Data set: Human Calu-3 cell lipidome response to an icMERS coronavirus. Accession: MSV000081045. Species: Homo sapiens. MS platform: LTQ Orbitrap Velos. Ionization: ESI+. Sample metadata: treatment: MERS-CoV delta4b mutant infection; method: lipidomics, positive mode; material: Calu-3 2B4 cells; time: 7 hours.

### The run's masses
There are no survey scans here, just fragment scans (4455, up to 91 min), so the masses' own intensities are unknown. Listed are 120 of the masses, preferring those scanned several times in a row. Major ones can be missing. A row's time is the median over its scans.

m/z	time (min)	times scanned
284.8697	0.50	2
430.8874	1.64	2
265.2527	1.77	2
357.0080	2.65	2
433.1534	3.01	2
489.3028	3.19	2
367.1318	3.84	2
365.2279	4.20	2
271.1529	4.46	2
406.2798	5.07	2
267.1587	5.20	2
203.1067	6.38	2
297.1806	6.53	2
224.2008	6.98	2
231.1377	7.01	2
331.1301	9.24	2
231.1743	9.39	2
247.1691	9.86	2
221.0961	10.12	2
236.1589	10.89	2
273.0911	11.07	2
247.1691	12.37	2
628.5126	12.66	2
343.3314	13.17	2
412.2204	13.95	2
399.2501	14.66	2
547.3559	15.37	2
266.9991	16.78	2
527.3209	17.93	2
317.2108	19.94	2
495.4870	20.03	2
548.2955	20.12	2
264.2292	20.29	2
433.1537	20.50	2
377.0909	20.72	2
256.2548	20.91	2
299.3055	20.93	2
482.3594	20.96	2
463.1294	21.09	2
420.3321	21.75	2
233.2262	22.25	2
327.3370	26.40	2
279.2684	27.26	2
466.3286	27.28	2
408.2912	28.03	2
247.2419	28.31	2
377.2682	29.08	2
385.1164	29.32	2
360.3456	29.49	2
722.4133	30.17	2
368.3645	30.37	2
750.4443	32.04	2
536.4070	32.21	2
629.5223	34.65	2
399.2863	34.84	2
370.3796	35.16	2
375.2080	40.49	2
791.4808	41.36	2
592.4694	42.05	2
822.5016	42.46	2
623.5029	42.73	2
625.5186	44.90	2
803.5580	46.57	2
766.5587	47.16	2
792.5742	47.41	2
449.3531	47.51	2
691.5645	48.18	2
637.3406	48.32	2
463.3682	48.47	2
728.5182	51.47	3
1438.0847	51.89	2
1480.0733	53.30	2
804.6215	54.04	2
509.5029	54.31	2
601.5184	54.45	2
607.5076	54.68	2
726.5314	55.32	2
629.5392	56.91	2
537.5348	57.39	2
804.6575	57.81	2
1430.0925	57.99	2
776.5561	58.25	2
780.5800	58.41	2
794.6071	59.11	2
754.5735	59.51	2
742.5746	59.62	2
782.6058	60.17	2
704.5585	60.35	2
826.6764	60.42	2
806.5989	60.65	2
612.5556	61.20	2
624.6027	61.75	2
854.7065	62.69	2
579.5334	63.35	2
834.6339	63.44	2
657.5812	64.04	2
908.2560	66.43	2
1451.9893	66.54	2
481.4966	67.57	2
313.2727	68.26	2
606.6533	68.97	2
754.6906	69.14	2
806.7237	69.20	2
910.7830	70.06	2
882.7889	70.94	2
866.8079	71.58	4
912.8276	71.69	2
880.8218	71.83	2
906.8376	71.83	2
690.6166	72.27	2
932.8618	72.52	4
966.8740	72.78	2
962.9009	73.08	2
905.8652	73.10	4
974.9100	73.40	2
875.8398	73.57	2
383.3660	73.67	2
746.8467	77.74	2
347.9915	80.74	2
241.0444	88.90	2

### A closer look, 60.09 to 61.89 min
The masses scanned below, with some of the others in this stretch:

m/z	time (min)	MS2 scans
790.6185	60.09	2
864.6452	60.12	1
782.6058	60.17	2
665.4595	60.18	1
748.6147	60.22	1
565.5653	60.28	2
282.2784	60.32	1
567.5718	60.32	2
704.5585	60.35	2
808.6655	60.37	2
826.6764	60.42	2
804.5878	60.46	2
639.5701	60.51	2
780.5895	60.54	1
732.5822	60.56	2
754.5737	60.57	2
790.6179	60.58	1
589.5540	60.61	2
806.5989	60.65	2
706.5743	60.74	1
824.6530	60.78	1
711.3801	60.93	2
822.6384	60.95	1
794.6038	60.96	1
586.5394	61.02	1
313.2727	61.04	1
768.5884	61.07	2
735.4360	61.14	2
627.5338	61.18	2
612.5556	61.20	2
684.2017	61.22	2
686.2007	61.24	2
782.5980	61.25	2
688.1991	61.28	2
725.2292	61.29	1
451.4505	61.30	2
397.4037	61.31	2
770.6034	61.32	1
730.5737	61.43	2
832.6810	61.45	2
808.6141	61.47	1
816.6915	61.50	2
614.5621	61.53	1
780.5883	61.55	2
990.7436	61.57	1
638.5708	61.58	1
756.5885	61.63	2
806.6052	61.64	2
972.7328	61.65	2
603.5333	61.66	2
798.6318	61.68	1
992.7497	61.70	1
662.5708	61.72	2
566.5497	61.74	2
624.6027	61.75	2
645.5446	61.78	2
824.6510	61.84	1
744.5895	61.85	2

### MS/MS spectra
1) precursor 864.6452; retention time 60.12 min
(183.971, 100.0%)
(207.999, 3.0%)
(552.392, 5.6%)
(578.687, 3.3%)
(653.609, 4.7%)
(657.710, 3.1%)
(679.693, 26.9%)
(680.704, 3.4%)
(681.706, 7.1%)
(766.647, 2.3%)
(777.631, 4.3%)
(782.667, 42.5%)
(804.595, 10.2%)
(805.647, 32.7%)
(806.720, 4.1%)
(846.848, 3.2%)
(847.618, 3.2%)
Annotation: Ion formula probably C50H91NO8P+. This scan alone may not settle the call.

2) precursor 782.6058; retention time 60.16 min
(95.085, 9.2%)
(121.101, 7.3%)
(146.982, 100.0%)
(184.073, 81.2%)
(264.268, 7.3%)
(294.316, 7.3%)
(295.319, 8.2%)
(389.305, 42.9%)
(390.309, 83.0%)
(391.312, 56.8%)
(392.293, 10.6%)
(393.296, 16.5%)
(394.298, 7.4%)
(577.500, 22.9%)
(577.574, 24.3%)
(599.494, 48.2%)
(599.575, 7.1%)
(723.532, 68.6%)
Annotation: Ion formula probably C45H85NO7P+. This scan alone may not settle the call.
Assigned peaks:
95.085: C7H11+
121.101: C9H13+
184.073: C5H15NO4P+
264.268: C18H34N+
294.316: C20H40N+
389.305: C25H41O3+
392.293: C20H43NO4P+
599.575: C41H75O2+
723.532: C42H76O7P+ (C3H9N lost)

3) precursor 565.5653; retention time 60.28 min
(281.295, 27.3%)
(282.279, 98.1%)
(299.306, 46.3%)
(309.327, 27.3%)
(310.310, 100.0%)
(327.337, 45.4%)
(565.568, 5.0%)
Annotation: [M+H]+ of C36H72N2O2; probably N-[2-(hexadecanoylamino)ethyl]octadecanamide, CCCCCCCCCCCCCCCCCC(=O)NCCNC(=O)CCCCCCCCCCCCCCC or a near isomer. Class: Fatty Acyls.
Assigned peaks:
281.295: C18H37N2+
282.279: C18H36NO+
299.306: C18H39N2O+
309.327: C20H41N2+
310.310: C20H40NO+
327.337: C20H43N2O+
565.568: C36H73N2O2+ precursor

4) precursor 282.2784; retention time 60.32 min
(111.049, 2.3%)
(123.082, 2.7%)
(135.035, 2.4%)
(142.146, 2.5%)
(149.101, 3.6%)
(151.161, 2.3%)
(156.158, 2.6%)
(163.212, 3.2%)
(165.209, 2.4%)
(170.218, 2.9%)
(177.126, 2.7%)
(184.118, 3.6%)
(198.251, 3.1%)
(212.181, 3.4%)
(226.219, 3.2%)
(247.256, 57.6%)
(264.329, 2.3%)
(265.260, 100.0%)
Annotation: Composition C18H36NO+; not identified further. This scan alone may not settle the call.

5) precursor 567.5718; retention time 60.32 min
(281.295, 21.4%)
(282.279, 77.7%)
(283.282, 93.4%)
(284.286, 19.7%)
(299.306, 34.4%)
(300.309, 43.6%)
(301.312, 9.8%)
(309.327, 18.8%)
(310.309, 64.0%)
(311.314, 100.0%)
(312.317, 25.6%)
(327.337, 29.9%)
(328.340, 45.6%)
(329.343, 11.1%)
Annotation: Composition C36H73N2O2+; not identified further. What was isolated is the M+2 isotope of that ion.

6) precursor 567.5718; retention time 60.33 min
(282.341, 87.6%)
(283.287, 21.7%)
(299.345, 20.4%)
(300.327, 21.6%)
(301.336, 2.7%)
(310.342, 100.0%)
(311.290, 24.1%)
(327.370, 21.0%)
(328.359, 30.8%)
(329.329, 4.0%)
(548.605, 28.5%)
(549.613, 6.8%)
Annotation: Ion formula probably C36H73N2O2+. What was isolated is the M+2 isotope of that ion.

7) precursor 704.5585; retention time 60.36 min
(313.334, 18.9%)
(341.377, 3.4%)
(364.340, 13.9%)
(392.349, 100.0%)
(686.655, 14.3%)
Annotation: Ion formula probably C39H79NO7P+. This scan alone may not settle the call.

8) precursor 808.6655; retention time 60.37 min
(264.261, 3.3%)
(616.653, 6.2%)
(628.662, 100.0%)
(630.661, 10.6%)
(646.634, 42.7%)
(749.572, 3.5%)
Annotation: Composition C48H90NO8+; not identified further. This scan alone may not settle the call.

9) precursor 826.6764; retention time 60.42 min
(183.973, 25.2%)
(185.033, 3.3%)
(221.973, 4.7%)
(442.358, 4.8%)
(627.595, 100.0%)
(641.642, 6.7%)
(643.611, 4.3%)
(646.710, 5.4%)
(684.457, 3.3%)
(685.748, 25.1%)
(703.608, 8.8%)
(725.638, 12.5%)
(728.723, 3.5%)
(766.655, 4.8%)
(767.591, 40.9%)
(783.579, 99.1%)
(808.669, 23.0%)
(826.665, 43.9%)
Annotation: A weak lead: HexCer 42:1;O4, C48H93NO10, [M+H-H2O]+.

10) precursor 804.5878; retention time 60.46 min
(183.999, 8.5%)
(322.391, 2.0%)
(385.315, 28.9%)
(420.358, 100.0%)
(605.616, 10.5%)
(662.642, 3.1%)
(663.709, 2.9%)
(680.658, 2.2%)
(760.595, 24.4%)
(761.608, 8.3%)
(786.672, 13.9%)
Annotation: Composition C47H83NO7P+; not identified further. Class: Glycerophospholipids. This scan alone may not settle the call.
Assigned peaks:
420.358: C23H51NO3P+

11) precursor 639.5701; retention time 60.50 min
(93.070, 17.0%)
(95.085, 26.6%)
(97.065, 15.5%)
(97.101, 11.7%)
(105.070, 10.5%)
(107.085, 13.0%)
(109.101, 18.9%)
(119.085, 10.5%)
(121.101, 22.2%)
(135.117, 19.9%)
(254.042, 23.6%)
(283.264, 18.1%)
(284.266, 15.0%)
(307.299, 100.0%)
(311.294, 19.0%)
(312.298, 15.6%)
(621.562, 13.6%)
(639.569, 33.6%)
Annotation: Ion formula probably C43H75O3+.
Assigned peaks:
93.070: C7H9+
95.085: C7H11+
97.065: C6H9O+
97.101: C7H13+
105.070: C8H9+
107.085: C8H11+
109.101: C8H13+
119.085: C9H11+
121.101: C9H13+
135.117: C10H15+
283.264: C18H35O2+
307.299: C21H39O+
311.294: C20H39O2+
621.562: C43H73O2+ (H2O lost)
639.569: C43H75O3+ precursor

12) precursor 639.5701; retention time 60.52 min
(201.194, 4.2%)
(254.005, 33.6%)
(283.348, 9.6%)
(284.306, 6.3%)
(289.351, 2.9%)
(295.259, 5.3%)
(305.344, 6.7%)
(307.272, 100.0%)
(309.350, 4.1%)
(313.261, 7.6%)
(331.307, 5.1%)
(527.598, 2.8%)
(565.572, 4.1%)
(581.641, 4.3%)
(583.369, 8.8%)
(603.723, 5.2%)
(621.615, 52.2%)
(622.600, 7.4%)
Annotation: Ion formula probably C43H75O3+. This scan alone may not settle the call. Much of the strong signal is not assigned to this ion.

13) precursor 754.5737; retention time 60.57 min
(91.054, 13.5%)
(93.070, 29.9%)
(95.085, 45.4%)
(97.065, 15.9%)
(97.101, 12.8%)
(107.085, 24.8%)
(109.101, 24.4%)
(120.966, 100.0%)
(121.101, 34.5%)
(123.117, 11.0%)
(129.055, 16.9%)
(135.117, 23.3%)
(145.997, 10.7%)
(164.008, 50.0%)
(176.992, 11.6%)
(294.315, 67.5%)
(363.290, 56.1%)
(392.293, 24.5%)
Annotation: Composition C43H81NO7P+; not identified further. Class: Glycerophospholipids.
Assigned peaks:
91.054: C7H7+
93.070: C7H9+
95.085: C7H11+
97.065: C6H9O+
97.101: C7H13+
107.085: C8H11+
109.101: C8H13+
121.101: C9H13+
123.117: C9H15+
129.055: C6H9O3+
135.117: C10H15+
294.315: C20H40N+
363.290: C23H39O3+
392.293: C20H43NO4P+

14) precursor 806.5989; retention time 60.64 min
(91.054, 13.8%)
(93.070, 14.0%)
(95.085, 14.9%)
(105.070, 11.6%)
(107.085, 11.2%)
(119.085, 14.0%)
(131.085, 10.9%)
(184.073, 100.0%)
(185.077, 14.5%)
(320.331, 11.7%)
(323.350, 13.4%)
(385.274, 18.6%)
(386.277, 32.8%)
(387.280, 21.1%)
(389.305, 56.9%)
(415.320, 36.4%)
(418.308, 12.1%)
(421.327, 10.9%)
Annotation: By mass alone: 131.085 C10H11+, 119.085 C9H11+, 107.085 C8H11+, 105.070 C8H9+, 95.085 C7H11+, 93.070 C7H9+, 91.054 C7H7+.

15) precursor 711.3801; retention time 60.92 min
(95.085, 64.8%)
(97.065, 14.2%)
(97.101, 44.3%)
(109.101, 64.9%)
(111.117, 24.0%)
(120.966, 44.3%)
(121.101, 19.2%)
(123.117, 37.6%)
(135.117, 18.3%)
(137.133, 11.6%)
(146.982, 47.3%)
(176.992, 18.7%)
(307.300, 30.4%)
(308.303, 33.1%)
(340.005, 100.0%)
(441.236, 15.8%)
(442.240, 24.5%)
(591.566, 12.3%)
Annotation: By mass alone: 137.133 C10H17+, 135.117 C10H15+, 123.117 C9H15+, 121.101 C9H13+, 111.117 C8H15+, 109.101 C8H13+, 97.101 C7H13+, 97.065 C6H9O+, 95.085 C7H11+.

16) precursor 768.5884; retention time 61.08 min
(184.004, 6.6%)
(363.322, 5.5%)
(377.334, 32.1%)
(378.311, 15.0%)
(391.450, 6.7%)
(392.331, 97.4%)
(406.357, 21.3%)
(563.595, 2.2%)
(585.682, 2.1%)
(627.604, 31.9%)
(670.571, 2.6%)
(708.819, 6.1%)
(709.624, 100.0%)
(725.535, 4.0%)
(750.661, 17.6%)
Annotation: Ion formula probably C44H83NO7P+.

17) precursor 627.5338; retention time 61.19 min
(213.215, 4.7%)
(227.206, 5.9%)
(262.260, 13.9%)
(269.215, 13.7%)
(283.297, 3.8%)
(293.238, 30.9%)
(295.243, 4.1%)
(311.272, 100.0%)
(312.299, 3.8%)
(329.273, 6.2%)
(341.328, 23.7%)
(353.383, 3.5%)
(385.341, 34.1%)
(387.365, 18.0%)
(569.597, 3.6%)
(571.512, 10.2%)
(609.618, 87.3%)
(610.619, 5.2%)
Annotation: Ion formula probably C41H71O4+. This scan alone may not settle the call.

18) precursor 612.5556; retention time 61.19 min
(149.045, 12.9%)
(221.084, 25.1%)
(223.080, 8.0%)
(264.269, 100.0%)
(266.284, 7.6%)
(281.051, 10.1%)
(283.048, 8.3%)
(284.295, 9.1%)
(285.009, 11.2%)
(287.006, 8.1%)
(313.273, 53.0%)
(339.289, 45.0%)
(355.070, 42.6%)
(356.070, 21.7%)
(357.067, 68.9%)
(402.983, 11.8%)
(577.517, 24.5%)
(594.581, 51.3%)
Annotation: Formula only (level 4): ion C37H74NO5+; adduct uncertain.
Assigned peaks:
149.045: C5H9O5+
264.269: C18H34N+
266.284: C18H36N+
284.295: C18H38NO+
313.273: C19H37O3+
339.289: C21H39O3+
577.517: C37H69O4+ (H2O + NH3 lost)

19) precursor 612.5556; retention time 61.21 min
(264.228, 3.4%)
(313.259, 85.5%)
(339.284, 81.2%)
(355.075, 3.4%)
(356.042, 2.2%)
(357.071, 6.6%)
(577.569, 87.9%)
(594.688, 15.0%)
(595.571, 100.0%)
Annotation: Ion formula probably C37H74NO5+. This scan alone may not settle the call. Much of the strong signal is not assigned to this ion.

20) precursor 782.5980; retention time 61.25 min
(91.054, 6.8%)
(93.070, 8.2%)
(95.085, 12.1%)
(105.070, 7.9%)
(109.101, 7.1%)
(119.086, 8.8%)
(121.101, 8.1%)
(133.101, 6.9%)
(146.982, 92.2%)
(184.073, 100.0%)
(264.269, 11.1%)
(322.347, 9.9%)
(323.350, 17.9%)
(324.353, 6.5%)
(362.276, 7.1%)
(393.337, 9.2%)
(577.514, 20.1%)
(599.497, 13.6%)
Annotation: By mass alone: 133.101 C10H13+, 121.101 C9H13+, 119.086 C9H11+, 109.101 C8H13+, 105.070 C8H9+, 95.085 C7H11+, 93.070 C7H9+, 91.054 C7H7+.

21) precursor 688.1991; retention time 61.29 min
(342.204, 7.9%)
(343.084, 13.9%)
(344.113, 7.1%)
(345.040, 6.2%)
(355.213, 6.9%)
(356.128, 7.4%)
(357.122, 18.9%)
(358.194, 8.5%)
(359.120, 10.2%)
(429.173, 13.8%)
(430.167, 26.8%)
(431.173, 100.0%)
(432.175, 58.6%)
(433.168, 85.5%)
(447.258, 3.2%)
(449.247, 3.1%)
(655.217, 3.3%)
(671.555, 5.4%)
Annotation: Candidate ion formulas, none certain: C34H35NNaO13+, score 0.11.

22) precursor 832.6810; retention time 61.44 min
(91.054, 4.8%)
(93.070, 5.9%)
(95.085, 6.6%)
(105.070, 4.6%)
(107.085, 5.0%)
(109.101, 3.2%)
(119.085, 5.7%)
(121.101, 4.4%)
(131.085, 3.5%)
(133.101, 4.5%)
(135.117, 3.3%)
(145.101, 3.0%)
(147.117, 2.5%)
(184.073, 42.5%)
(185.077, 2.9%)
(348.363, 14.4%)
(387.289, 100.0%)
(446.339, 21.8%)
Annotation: By mass alone: 119.085 C9H11+, 95.085 C7H11+, 93.070 C7H9+.

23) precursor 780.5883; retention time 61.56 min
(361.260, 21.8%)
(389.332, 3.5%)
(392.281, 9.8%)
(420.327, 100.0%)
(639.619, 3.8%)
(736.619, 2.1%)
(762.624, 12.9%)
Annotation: Ion formula probably C45H83NO7P+. This scan alone may not settle the call.
Assigned peaks:
361.260: C22H35NO3+•
392.281: C23H38NO4+
420.327: C29H42NO+

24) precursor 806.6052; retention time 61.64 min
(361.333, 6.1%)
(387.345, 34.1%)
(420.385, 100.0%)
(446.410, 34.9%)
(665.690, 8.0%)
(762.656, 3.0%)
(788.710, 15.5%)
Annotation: A weak lead: PE 42:4, C47H86NO8P, [M+H-H2O]+.
Assigned peaks:
387.345: C23H47O4+
420.385: C27H50NO2+

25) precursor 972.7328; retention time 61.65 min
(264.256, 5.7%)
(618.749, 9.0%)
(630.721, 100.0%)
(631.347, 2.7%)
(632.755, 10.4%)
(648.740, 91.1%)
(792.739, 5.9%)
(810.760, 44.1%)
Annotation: Composition C54H102NO13+; not identified further. This scan alone may not settle the call.

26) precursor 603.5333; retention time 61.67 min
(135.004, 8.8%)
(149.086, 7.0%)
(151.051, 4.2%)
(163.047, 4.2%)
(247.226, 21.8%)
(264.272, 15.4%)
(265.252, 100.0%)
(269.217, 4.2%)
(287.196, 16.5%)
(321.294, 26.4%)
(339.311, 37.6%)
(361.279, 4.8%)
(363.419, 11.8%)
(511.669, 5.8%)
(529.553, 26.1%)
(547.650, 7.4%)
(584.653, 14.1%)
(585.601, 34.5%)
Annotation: Ion formula probably C39H71O4+.

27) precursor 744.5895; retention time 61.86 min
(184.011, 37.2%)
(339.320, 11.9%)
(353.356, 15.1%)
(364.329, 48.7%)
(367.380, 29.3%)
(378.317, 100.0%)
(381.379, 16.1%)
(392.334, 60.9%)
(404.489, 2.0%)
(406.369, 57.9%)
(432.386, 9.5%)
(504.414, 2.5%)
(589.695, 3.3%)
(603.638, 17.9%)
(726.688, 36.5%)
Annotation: Ion formula probably C42H83NO7P+. This scan alone may not settle the call.

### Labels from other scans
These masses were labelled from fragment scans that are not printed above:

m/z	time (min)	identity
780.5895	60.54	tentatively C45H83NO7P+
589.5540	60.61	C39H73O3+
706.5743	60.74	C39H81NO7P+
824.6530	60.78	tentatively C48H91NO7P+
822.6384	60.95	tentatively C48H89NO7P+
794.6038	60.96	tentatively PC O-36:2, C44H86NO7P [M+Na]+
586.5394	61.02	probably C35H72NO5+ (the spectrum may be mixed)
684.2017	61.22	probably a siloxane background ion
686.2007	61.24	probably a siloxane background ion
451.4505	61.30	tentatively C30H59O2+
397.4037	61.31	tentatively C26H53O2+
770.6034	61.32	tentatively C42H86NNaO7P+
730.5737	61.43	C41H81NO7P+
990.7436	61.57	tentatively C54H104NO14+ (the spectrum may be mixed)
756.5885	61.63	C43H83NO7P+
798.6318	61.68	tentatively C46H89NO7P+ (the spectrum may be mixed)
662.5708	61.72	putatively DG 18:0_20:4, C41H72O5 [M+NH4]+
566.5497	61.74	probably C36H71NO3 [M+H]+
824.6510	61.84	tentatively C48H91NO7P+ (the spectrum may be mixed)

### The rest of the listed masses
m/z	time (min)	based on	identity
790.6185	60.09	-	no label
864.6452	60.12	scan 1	tentatively C50H91NO8P+
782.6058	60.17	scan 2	tentatively C45H85NO7P+
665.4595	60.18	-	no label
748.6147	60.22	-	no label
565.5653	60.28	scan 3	likely N-[2-(hexadecanoylamino)ethyl]octadecanamide or an isomer, C36H72N2O2 [M+H]+, usually a lab contaminant
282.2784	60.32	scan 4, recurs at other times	probably C18H36NO+ (perhaps background, or a peak's tail)
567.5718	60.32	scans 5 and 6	perhaps an isotope peak of C36H73N2O2+
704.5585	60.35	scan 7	tentatively C39H79NO7P+
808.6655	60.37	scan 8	probably C48H90NO8+
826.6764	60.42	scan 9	tentatively HexCer 42:1;O4, C48H93NO10 [M+H-H2O]+
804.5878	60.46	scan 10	probably C47H83NO7P+
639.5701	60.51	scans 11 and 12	tentatively C43H75O3+
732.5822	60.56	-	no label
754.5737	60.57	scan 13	C43H81NO7P+
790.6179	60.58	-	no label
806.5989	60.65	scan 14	no label
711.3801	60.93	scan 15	no label
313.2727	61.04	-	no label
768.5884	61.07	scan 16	tentatively C44H83NO7P+
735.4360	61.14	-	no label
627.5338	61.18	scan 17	tentatively C41H71O4+
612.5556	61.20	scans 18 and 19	C37H74NO5+
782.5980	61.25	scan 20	no label
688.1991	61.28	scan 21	no label
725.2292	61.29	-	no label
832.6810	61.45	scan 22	no label
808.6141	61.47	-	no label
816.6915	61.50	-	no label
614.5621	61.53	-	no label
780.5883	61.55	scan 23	tentatively C45H83NO7P+
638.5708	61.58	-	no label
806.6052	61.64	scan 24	tentatively PE 42:4, C47H86NO8P [M+H-H2O]+
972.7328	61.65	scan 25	probably C54H102NO13+
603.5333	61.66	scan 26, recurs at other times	tentatively C39H71O4+ (perhaps background, or a peak's tail)
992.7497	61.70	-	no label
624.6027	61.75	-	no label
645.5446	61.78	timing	probably [M+H]+ of the molecule that gives 662.5708 (putatively DG 18:0_20:4)
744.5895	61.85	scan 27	tentatively C42H83NO7P+

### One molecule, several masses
- At 61.72 min, 2 masses probably come from one molecule, putatively DG 18:0_20:4 (C41H72O5): 662.5708 [M+NH4]+ and 645.5446 [M+H]+.